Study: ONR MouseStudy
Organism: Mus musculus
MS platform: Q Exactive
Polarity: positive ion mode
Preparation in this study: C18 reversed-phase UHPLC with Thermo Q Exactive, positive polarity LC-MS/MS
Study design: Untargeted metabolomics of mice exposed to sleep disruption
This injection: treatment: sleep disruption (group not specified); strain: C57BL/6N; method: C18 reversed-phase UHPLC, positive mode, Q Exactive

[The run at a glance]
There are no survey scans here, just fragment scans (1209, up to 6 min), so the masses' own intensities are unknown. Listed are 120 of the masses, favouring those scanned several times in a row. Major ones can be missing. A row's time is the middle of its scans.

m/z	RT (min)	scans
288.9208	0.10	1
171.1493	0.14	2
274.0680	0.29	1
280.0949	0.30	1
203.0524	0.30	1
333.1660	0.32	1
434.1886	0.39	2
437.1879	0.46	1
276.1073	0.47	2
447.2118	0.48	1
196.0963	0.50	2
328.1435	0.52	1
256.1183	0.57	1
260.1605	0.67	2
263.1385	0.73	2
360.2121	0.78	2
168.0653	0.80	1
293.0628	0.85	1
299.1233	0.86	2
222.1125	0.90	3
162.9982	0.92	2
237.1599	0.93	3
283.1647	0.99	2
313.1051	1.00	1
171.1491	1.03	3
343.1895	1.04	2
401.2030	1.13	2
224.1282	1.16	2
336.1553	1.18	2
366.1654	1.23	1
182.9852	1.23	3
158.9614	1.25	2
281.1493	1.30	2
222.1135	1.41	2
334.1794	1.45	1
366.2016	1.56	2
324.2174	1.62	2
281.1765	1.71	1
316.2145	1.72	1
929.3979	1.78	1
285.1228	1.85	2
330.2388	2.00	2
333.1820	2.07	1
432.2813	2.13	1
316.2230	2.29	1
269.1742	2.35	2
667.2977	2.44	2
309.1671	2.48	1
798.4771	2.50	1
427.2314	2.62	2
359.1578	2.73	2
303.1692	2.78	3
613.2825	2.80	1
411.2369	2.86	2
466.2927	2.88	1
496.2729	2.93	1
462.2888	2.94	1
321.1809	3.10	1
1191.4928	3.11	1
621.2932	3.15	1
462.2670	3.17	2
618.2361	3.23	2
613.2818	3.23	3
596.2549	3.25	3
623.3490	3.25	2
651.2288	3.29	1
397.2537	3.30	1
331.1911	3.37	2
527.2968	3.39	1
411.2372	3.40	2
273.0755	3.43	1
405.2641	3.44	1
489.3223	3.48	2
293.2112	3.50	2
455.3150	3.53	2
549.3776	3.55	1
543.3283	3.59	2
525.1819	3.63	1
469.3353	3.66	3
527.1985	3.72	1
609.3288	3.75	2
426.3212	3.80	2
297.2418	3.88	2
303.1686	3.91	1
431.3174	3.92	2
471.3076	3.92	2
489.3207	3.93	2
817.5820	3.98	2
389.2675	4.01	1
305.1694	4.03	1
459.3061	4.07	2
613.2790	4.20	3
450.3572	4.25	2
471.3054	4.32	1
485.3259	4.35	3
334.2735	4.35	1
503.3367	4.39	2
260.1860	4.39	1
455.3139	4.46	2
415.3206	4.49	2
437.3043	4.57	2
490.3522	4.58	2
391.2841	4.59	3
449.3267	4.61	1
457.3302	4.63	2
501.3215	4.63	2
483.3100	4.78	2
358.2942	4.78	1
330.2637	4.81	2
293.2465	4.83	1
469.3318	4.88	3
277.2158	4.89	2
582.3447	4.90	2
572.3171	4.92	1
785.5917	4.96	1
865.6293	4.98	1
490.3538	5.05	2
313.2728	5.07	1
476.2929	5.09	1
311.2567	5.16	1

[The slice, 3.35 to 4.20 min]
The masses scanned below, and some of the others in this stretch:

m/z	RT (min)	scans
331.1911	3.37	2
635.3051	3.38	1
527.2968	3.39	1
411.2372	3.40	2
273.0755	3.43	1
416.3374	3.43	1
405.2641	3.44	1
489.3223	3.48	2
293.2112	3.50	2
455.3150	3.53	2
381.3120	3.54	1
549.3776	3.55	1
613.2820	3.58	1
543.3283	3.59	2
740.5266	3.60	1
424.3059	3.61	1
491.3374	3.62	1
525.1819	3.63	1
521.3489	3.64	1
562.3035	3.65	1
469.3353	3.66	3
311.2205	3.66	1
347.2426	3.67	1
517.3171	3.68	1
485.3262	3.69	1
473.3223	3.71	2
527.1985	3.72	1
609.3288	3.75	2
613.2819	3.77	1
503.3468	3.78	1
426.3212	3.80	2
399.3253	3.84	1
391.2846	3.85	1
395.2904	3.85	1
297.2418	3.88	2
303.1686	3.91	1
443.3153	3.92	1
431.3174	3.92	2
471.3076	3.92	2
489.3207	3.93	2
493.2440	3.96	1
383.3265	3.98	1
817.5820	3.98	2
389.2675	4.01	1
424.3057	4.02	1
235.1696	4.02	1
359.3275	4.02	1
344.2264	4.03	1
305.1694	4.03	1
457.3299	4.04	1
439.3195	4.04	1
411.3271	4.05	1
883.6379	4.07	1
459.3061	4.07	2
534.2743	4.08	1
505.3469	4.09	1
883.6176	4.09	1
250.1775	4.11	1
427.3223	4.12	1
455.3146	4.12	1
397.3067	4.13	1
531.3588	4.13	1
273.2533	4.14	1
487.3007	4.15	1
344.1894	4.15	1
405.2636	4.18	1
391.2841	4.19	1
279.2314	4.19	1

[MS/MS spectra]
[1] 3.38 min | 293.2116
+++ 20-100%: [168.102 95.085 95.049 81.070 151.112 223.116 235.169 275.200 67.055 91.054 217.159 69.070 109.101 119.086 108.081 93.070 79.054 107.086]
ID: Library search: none. No confident formula. Mass differences fit H2O to 275.200. Small ions: 119.086 C9H11+, 109.101 C8H13+, 107.086 C8H11+, 95.085 C7H11+, 93.070 C7H9+, 91.054 C7H7+, 81.070 C6H9+, 79.054 C6H7+, 69.070 C5H9+, 67.055 C5H7+. Commonly read as 91.054 (benzyl or tropylium), though other structures fit.

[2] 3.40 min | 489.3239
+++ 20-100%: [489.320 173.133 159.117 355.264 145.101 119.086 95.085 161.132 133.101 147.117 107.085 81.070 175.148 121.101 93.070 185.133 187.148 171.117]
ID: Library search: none. No confident formula. Small ions: 173.133 C13H17+, 171.117 C13H15+, 161.132 C12H17+, 159.117 C12H15+, 147.117 C11H15+, 145.101 C11H13+, 119.086 C9H11+, 107.085 C8H11+, 95.085 C7H11+, 93.070 C7H9+, 81.070 C6H9+.

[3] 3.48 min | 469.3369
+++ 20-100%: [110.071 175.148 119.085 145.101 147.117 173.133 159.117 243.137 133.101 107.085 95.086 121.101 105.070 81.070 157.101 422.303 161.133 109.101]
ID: Tentative composition C24H45N4O5+. This ion alone may not settle the call. Confidence 0.72.
Peak assignments: 81.070 C6H9+; 95.086 C7H11+; 105.070 C8H9+; 107.085 C8H11+; 109.101 C8H13+; 110.071 C5H8N3+; 119.085 C9H11+; 145.101 C11H13+; 147.117 C11H15+; 157.101 C12H13+; 159.117 C12H15+; 161.133 C12H17+; 173.133 C13H17+; 175.148 C13H19+; 243.137 C16H19O2+; 422.303 C23H40N3O4+ (loss of CH5NO)

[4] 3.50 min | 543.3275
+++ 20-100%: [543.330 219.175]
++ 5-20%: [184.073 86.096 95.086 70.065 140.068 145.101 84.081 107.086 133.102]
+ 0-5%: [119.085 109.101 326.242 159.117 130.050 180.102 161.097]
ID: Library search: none. No confident formula. Small ions: 159.117 C12H15+, 145.101 C11H13+, 130.050 C5H8NO3+, 119.085 C9H11+, 109.101 C8H13+, 107.086 C8H11+, 95.086 C7H11+, 86.096 C5H12N+, 84.081 C5H10N+, 70.065 C4H8N+. Commonly read as 84.081 (lysine or pipecolate immonium), 70.065 (proline immonium), though other structures fit.

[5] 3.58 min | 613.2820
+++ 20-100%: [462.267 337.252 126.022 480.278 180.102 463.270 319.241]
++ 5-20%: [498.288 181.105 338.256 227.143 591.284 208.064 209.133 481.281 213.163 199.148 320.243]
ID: [M+NH4]+ of C26H45NO10S2; a weak lead is 3-Sulfocholyltaurine, CC(CCC(=O)NCCS(=O)(=O)O)C1CCC2C3C(O)CC4CC(OS(=O)(=O)O)CCC4(C)C3CC(O)C12C or something close to it. Confidence 0.52.
Peak assignments: 126.022 C2H8NO3S+; 180.102 C10H14NO2+; 199.148 C15H19+; 208.064 C7H14NO4S+; 213.163 C16H21+; 227.143 C16H19O+; 462.267 C22H40NO9+
Candidates for C26H45NO10S2 [M+NH4]+, with the chance of each: 3-Sulfocholyltaurine, CC(CCC(=O)NCCS(=O)(=O)O)C1CCC2C3C(O)CC4CC(OS(=O)(=O)O)CCC4(C)C3CC(O)C12C (0.28); CC(CCC(=O)NCCS(=O)(=O)O)C1CCC2C3C(OS(=O)(=O)O)CC4CC(O)CCC4(C)C3CC(O)C12C (0.14); CC(CCC(=O)NCCS(=O)(=O)O)C1CCC2C3C(O)CC4CC(O)CCC4(C)C3CC(OS(=O)(=O)O)C12C (in silico) (0.03); other (0.55)

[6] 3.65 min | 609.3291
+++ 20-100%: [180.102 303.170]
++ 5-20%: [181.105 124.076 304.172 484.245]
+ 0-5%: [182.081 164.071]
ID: Likely formula C33H44N4O7 ([M+H]+, ion C33H45N4O7+). Confidence 0.87.
Peak assignments: 124.076 C7H10NO+; 164.071 C9H10NO2+; 180.102 C10H14NO2+; 182.081 C9H12NO3+; 303.170 C17H23N2O3+

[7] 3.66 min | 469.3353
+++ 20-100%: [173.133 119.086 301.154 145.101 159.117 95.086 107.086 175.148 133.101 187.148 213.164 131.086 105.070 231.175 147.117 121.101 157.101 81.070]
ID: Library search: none. No confident formula. Small ions: 173.133 C13H17+, 159.117 C12H15+, 157.101 C12H13+, 147.117 C11H15+, 145.101 C11H13+, 131.086 C10H11+, 119.086 C9H11+, 107.086 C8H11+, 105.070 C8H9+, 95.086 C7H11+, 81.070 C6H9+.

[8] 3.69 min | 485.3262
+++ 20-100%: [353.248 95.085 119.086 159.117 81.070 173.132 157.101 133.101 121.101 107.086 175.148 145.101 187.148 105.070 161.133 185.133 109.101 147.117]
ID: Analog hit: alisol F | CC1CC(C(O)C(C)(C)O)OC2CC3(C)C(=C12)CC(O)C1C2(C)CCC(=O)C(C)(C)C2CCC13C | [M+H-H2O]+ | delta +13.9793 | +O -H2. Ion formula C30H45O5+. Probably CH2 oxidized to a carbonyl; the site is not known. The link is tentative.
Peak assignments: 81.070 C6H9+; 95.085 C7H11+; 105.070 C8H9+; 107.086 C8H11+; 109.101 C8H13+; 119.086 C9H11+; 145.101 C11H13+; 147.117 C11H15+; 157.101 C12H13+; 159.117 C12H15+; 161.133 C12H17+; 173.132 C13H17+; 175.148 C13H19+; 185.133 C14H17+; 187.148 C14H19+; 353.248 C24H33O2+

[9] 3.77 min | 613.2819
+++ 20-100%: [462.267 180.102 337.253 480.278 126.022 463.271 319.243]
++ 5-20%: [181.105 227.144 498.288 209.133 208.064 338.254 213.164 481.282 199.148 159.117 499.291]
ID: [M+NH4]+ of C26H45NO10S2; a weak lead is 3-Sulfocholyltaurine, CC(CCC(=O)NCCS(=O)(=O)O)C1CCC2C3C(O)CC4CC(OS(=O)(=O)O)CCC4(C)C3CC(O)C12C or something close to it. Confidence 0.51.
Peak assignments: 126.022 C2H8NO3S+; 159.117 C12H15+; 180.102 C10H14NO2+; 199.148 C15H19+; 208.064 C7H14NO4S+; 213.164 C16H21+; 227.144 C16H19O+; 462.267 C22H40NO9+; 480.278 C22H42NO10+
Candidates for C26H45NO10S2 [M+NH4]+, with the chance of each: 3-Sulfocholyltaurine, CC(CCC(=O)NCCS(=O)(=O)O)C1CCC2C3C(O)CC4CC(OS(=O)(=O)O)CCC4(C)C3CC(O)C12C (0.13); CC(CCC(=O)NCCS(=O)(=O)O)C1CCC2C3C(OS(=O)(=O)O)CC4CC(O)CCC4(C)C3CC(O)C12C (0.06); CC(CCC(=O)NCCS(=O)(=O)O)C1CCC2C3C(OS(=O)(=O)O)C(O)C4CC(O)CCC4(C)C3CCC12C (0.04); other (0.77)

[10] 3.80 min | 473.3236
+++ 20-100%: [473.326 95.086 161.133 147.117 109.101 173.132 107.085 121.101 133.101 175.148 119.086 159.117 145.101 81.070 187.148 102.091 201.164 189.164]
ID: Likely formula C29H44O5 ([M+H]+, ion C29H45O5+). Confidence 0.90.
Peak assignments: 81.070 C6H9+; 95.086 C7H11+; 107.085 C8H11+; 109.101 C8H13+; 119.086 C9H11+; 145.101 C11H13+; 147.117 C11H15+; 159.117 C12H15+; 161.133 C12H17+; 173.132 C13H17+; 175.148 C13H19+; 187.148 C14H19+; 189.164 C14H21+; 201.164 C15H21+; 473.326 C29H45O5+ (precursor)

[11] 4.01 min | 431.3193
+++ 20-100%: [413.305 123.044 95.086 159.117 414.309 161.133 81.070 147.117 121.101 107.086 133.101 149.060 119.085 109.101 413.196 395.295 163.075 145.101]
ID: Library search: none. No confident formula. Small ions: 161.133 C12H17+, 159.117 C12H15+, 147.117 C11H15+, 145.101 C11H13+, 119.085 C9H11+, 109.101 C8H13+, 107.086 C8H11+, 95.086 C7H11+, 81.070 C6H9+.

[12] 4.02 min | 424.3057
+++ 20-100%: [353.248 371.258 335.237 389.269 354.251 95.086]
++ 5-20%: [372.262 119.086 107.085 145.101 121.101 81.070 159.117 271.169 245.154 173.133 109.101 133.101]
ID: Likely CC(CCC(=O)O)C1CCC2C3C(=O)C(O)C4CC(O)CCC4(C)C3CCC12C or a close isomer (C24H38O5, [M+NH4]+). Confidence 0.72.
Peak assignments: 81.070 C6H9+; 95.086 C7H11+; 107.085 C8H11+; 109.101 C8H13+; 119.086 C9H11+; 145.101 C11H13+; 159.117 C12H15+; 173.133 C13H17+; 335.237 C24H31O+; 353.248 C24H33O2+; 371.258 C24H35O3+ (loss of 2 H2O + NH3); 389.269 C24H37O4+ (loss of H2O + NH3)
Candidates for C24H38O5 [M+NH4]+, with the chance of each: CC(CCC(=O)O)C1CCC2C3C(=O)C(O)C4CC(O)CCC4(C)C3CCC12C (0.14); other (0.86)

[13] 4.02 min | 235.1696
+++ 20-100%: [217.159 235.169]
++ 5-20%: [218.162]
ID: [M+H]+ of C15H22O2; a weak lead is Valerenic acid, CC(=CC1CCC(C)C2CCC(C)=C12)C(=O)O or something close to it. Confidence 0.58.
Peak assignments: 217.159 C15H21O+ (loss of H2O); 235.169 C15H23O2+ (precursor)
Candidates for C15H22O2 [M+H]+, with the chance of each: Valerenic acid, CC(=CC1CCC(C)C2CCC(C)=C12)C(=O)O (0.44); other (0.56)

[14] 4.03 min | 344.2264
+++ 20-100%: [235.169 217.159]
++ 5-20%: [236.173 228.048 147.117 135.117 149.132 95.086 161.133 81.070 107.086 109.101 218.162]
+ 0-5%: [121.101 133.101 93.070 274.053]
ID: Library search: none. Ranked ion formulas (unconfirmed): C18H34NO3S+ 0.18. Small ions: 149.132 C11H17+, 135.117 C10H15+, 109.101 C8H13+, 107.086 C8H11+, 95.086 C7H11+, 81.070 C6H9+.

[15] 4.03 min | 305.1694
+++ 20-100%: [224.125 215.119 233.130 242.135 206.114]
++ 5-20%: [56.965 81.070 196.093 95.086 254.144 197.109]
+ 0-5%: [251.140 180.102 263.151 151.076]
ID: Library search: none. No confident formula. Small ions: 95.086 C7H11+, 81.070 C6H9+.

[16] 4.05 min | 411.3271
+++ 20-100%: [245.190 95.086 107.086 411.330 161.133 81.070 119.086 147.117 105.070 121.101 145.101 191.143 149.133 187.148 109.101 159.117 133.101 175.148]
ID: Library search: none. No confident formula. Small ions: 161.133 C12H17+, 159.117 C12H15+, 149.133 C11H17+, 147.117 C11H15+, 145.101 C11H13+, 119.086 C9H11+, 109.101 C8H13+, 107.086 C8H11+, 105.070 C8H9+, 95.086 C7H11+, 81.070 C6H9+.

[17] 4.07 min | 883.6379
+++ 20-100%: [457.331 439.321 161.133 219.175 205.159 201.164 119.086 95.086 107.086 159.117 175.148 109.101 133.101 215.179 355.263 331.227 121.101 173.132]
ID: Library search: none. No confident formula. Small ions: 173.132 C13H17+, 161.133 C12H17+, 159.117 C12H15+, 119.086 C9H11+, 109.101 C8H13+, 107.086 C8H11+, 95.086 C7H11+.

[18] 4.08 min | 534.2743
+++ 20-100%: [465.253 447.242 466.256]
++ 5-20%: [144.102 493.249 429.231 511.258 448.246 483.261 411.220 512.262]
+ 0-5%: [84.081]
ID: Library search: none. Ranked ion formulas (unconfirmed): C25H44NO9S+ 0.18.

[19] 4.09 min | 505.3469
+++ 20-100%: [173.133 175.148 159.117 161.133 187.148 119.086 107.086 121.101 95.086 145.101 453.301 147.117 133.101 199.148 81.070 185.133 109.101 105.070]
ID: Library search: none. Ranked ion formulas (unconfirmed): C37H45O+ 0.10; C25H49N2O8+ 0.09. Small ions: 173.133 C13H17+, 161.133 C12H17+, 159.117 C12H15+, 147.117 C11H15+, 145.101 C11H13+, 119.086 C9H11+, 109.101 C8H13+, 107.086 C8H11+, 105.070 C8H9+, 95.086 C7H11+, 81.070 C6H9+.

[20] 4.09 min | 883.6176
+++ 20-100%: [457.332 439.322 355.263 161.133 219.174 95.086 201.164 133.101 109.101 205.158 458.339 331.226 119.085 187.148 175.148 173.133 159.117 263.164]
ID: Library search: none. No confident formula. Small ions: 173.133 C13H17+, 161.133 C12H17+, 159.117 C12H15+, 119.085 C9H11+, 109.101 C8H13+, 95.086 C7H11+.

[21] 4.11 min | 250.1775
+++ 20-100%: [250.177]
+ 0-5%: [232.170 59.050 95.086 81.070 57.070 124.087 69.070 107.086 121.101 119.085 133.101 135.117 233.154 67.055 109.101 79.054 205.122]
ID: Ion formula C13H25NNaO2+; adduct and structure open. This ion alone may not settle the call. Confidence 0.98.
Peak assignments: 57.070 C4H9+; 59.050 C3H7O+; 67.055 C5H7+; 69.070 C5H9+; 79.054 C6H7+; 81.070 C6H9+; 95.086 C7H11+; 107.086 C8H11+; 109.101 C8H13+; 119.085 C9H11+; 135.117 C10H15+; 250.177 C13H25NNaO2+ (precursor)

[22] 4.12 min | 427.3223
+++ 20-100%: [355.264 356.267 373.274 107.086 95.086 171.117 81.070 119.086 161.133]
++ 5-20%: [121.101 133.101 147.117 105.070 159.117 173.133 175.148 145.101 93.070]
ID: Ion formula C28H43O3+; adduct and structure open. This scan alone may not settle the call. Confidence 0.94.
Peak assignments: 81.070 C6H9+; 93.070 C7H9+; 95.086 C7H11+; 105.070 C8H9+; 107.086 C8H11+; 119.086 C9H11+; 145.101 C11H13+; 147.117 C11H15+; 159.117 C12H15+; 161.133 C12H17+; 171.117 C13H15+; 173.133 C13H17+; 175.148 C13H19+; 355.264 C24H35O2+ (loss of C4H8O); 373.274 C24H37O3+ (loss of C4H6)

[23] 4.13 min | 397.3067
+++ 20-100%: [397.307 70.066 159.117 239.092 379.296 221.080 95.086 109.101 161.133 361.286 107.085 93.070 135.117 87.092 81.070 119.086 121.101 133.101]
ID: Tentative composition C22H41N2O4+. Confidence 0.73.
Peak assignments: 70.066 C4H8N+; 81.070 C6H9+; 87.092 C4H11N2+; 93.070 C7H9+; 95.086 C7H11+; 107.085 C8H11+; 109.101 C8H13+; 119.086 C9H11+; 135.117 C10H15+; 159.117 C12H15+; 161.133 C12H17+; 361.286 C22H37N2O2+ (loss of 2 H2O); 379.296 C22H39N2O3+ (loss of H2O); 397.307 C22H41N2O4+ (precursor)

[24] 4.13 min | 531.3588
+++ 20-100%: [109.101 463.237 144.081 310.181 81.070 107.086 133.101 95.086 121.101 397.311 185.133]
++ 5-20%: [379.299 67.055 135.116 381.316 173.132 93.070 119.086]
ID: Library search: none. No confident formula. Small ions: 173.132 C13H17+, 144.081 C10H10N+, 135.116 C10H15+, 119.086 C9H11+, 109.101 C8H13+, 107.086 C8H11+, 95.086 C7H11+, 93.070 C7H9+, 81.070 C6H9+, 67.055 C5H7+.

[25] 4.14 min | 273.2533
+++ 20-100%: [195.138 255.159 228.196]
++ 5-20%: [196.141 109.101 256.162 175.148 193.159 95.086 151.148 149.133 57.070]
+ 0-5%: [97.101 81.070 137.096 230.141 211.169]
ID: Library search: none. No confident formula. Mass differences fit C2H7N to 228.196. Small ions: 95.086 C7H11+, 57.070 C4H9+.

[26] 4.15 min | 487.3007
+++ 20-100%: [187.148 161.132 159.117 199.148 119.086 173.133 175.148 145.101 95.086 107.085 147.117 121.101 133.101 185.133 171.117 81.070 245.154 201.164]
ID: Tentative composition C27H44NaO6+. This ion alone may not settle the call. Confidence 0.66.
Peak assignments: 81.070 C6H9+; 95.086 C7H11+; 107.085 C8H11+; 119.086 C9H11+; 145.101 C11H13+; 147.117 C11H15+; 159.117 C12H15+; 161.132 C12H17+; 171.117 C13H15+; 173.133 C13H17+; 175.148 C13H19+; 185.133 C14H17+; 187.148 C14H19+; 199.148 C15H19+; 201.164 C15H21+; 245.154 C16H21O2+

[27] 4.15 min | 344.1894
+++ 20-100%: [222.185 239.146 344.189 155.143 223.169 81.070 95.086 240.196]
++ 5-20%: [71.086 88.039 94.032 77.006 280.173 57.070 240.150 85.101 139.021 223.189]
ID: Likely formula C17H29NO4S ([M+H]+, ion C17H30NO4S+). Confidence 0.78.
Peak assignments: 57.070 C4H9+; 71.086 C5H11+; 77.006 C2H5OS+; 81.070 C6H9+; 85.101 C6H13+; 88.039 C3H6NO2+; 94.032 C2H8NOS+; 95.086 C7H11+; 139.021 C7H7OS+; 155.143 C10H19O+; 222.185 C14H24NO+; 223.169 C14H23O2+; 239.146 C14H23OS+; 240.196 C14H26NO2+; 280.173 C16H26NOS+ (loss of CH2O2 + H2O); 344.189 C17H30NO4S+ (precursor)

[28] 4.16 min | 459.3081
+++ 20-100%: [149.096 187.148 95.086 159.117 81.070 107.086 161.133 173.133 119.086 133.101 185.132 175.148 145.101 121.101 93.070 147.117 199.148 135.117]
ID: Likely formula C28H42O5 ([M+H]+, ion C28H43O5+). This scan alone may not settle the call. Confidence 0.71.
Peak assignments: 81.070 C6H9+; 93.070 C7H9+; 95.086 C7H11+; 107.086 C8H11+; 119.086 C9H11+; 135.117 C10H15+; 145.101 C11H13+; 147.117 C11H15+; 149.096 C10H13O+; 159.117 C12H15+; 161.133 C12H17+; 173.133 C13H17+; 175.148 C13H19+; 185.132 C14H17+; 187.148 C14H19+; 199.148 C15H19+

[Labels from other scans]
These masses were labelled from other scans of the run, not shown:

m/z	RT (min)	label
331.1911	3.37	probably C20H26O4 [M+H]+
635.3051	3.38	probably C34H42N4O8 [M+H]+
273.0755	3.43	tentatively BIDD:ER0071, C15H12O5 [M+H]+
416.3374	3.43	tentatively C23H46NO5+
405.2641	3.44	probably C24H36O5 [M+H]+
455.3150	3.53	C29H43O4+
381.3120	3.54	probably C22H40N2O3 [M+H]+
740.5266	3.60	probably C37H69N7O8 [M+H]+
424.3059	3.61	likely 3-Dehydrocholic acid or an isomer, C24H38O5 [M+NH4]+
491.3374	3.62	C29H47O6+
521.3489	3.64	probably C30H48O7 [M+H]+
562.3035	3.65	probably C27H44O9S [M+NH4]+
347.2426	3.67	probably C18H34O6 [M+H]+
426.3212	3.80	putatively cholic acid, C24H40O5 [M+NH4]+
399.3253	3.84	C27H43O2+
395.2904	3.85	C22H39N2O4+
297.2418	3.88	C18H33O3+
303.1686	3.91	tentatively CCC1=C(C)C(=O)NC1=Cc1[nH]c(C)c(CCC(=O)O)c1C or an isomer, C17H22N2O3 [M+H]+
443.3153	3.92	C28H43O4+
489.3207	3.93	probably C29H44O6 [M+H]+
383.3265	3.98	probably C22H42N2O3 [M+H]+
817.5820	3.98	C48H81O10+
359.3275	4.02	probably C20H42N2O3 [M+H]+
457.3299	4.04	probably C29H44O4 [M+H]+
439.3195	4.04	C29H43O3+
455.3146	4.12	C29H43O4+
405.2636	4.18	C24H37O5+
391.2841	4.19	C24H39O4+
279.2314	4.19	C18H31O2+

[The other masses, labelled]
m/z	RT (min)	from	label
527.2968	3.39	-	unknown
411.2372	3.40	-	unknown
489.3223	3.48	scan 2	unknown
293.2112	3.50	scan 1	unknown
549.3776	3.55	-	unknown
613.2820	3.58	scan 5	tentatively 3-Sulfocholyltaurine or an isomer, C26H45NO10S2 [M+NH4]+
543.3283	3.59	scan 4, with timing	probably [M+Na]+ of the molecule that gives 521.3489 (C30H48O7)
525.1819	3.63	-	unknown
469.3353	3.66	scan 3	tentatively C24H45N4O5+
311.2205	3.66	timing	probably [M+H-2H2O]+ of the molecule that gives 347.2426 (C18H34O6)
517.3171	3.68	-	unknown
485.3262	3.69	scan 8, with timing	probably [M+H-2H2O]+ of the molecule that gives 521.3489 (C30H48O7)
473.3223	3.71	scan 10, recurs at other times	probably C29H44O5 [M+H]+ (perhaps background, or a peak's tail)
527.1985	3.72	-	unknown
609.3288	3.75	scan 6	probably C33H44N4O7 [M+H]+
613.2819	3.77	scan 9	tentatively 3-Sulfocholyltaurine or an isomer, C26H45NO10S2 [M+NH4]+
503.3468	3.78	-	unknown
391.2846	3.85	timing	probably [M+H-H2O]+ of the molecule that gives 426.3212 (putatively cholic acid)
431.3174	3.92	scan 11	unknown
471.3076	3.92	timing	probably [M+H-H2O]+ of the molecule that gives 489.3207 (C29H44O6)
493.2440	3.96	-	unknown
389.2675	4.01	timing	probably [M+H-H2O]+ of the molecule that gives 424.3057 (C24H38O5)
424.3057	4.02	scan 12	likely CC(CCC(=O)O)C1CCC2C3C(=O)C(O)C4CC(O)CCC4(C)C3CCC12C or an isomer, C24H38O5 [M+NH4]+
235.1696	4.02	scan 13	tentatively Valerenic acid or an isomer, C15H22O2 [M+H]+
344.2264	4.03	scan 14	unknown
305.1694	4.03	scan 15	unknown
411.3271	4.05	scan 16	unknown
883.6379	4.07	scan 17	unknown
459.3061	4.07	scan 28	probably C28H42O5 [M+H]+
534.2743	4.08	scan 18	unknown
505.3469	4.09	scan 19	unknown
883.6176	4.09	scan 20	unknown
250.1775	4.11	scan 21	probably C13H25NNaO2+
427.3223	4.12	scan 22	probably C28H43O3+
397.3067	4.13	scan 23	tentatively C22H41N2O4+
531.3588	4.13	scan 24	unknown
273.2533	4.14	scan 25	unknown
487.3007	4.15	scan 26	tentatively C27H44NaO6+
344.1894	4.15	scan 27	probably C17H29NO4S [M+H]+

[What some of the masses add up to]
- At 3.64 min, 3 masses probably come from one molecule, C30H48O7: 521.3489 [M+H]+, 543.3283 [M+Na]+ and 485.3262 [M+H-2H2O]+.
- At 3.67 min, 2 masses probably come from one molecule, C18H34O6: 347.2426 [M+H]+ and 311.2205 [M+H-2H2O]+.
- At 3.80 min, 2 masses probably come from one molecule, putatively cholic acid (C24H40O5): 426.3212 [M+NH4]+ and 391.2846 [M+H-H2O]+.
- At 3.93 min, 2 masses probably come from one molecule, C29H44O6: 489.3207 [M+H]+ and 471.3076 [M+H-H2O]+.
- At 4.02 min, 2 masses probably come from one molecule, likely CC(CCC(=O)O)C1CCC2C3C(=O)C(O)C4CC(O)CCC4(C)C3CCC12C or an isomer (C24H38O5): 424.3057 [M+NH4]+ and 389.2675 [M+H-H2O]+.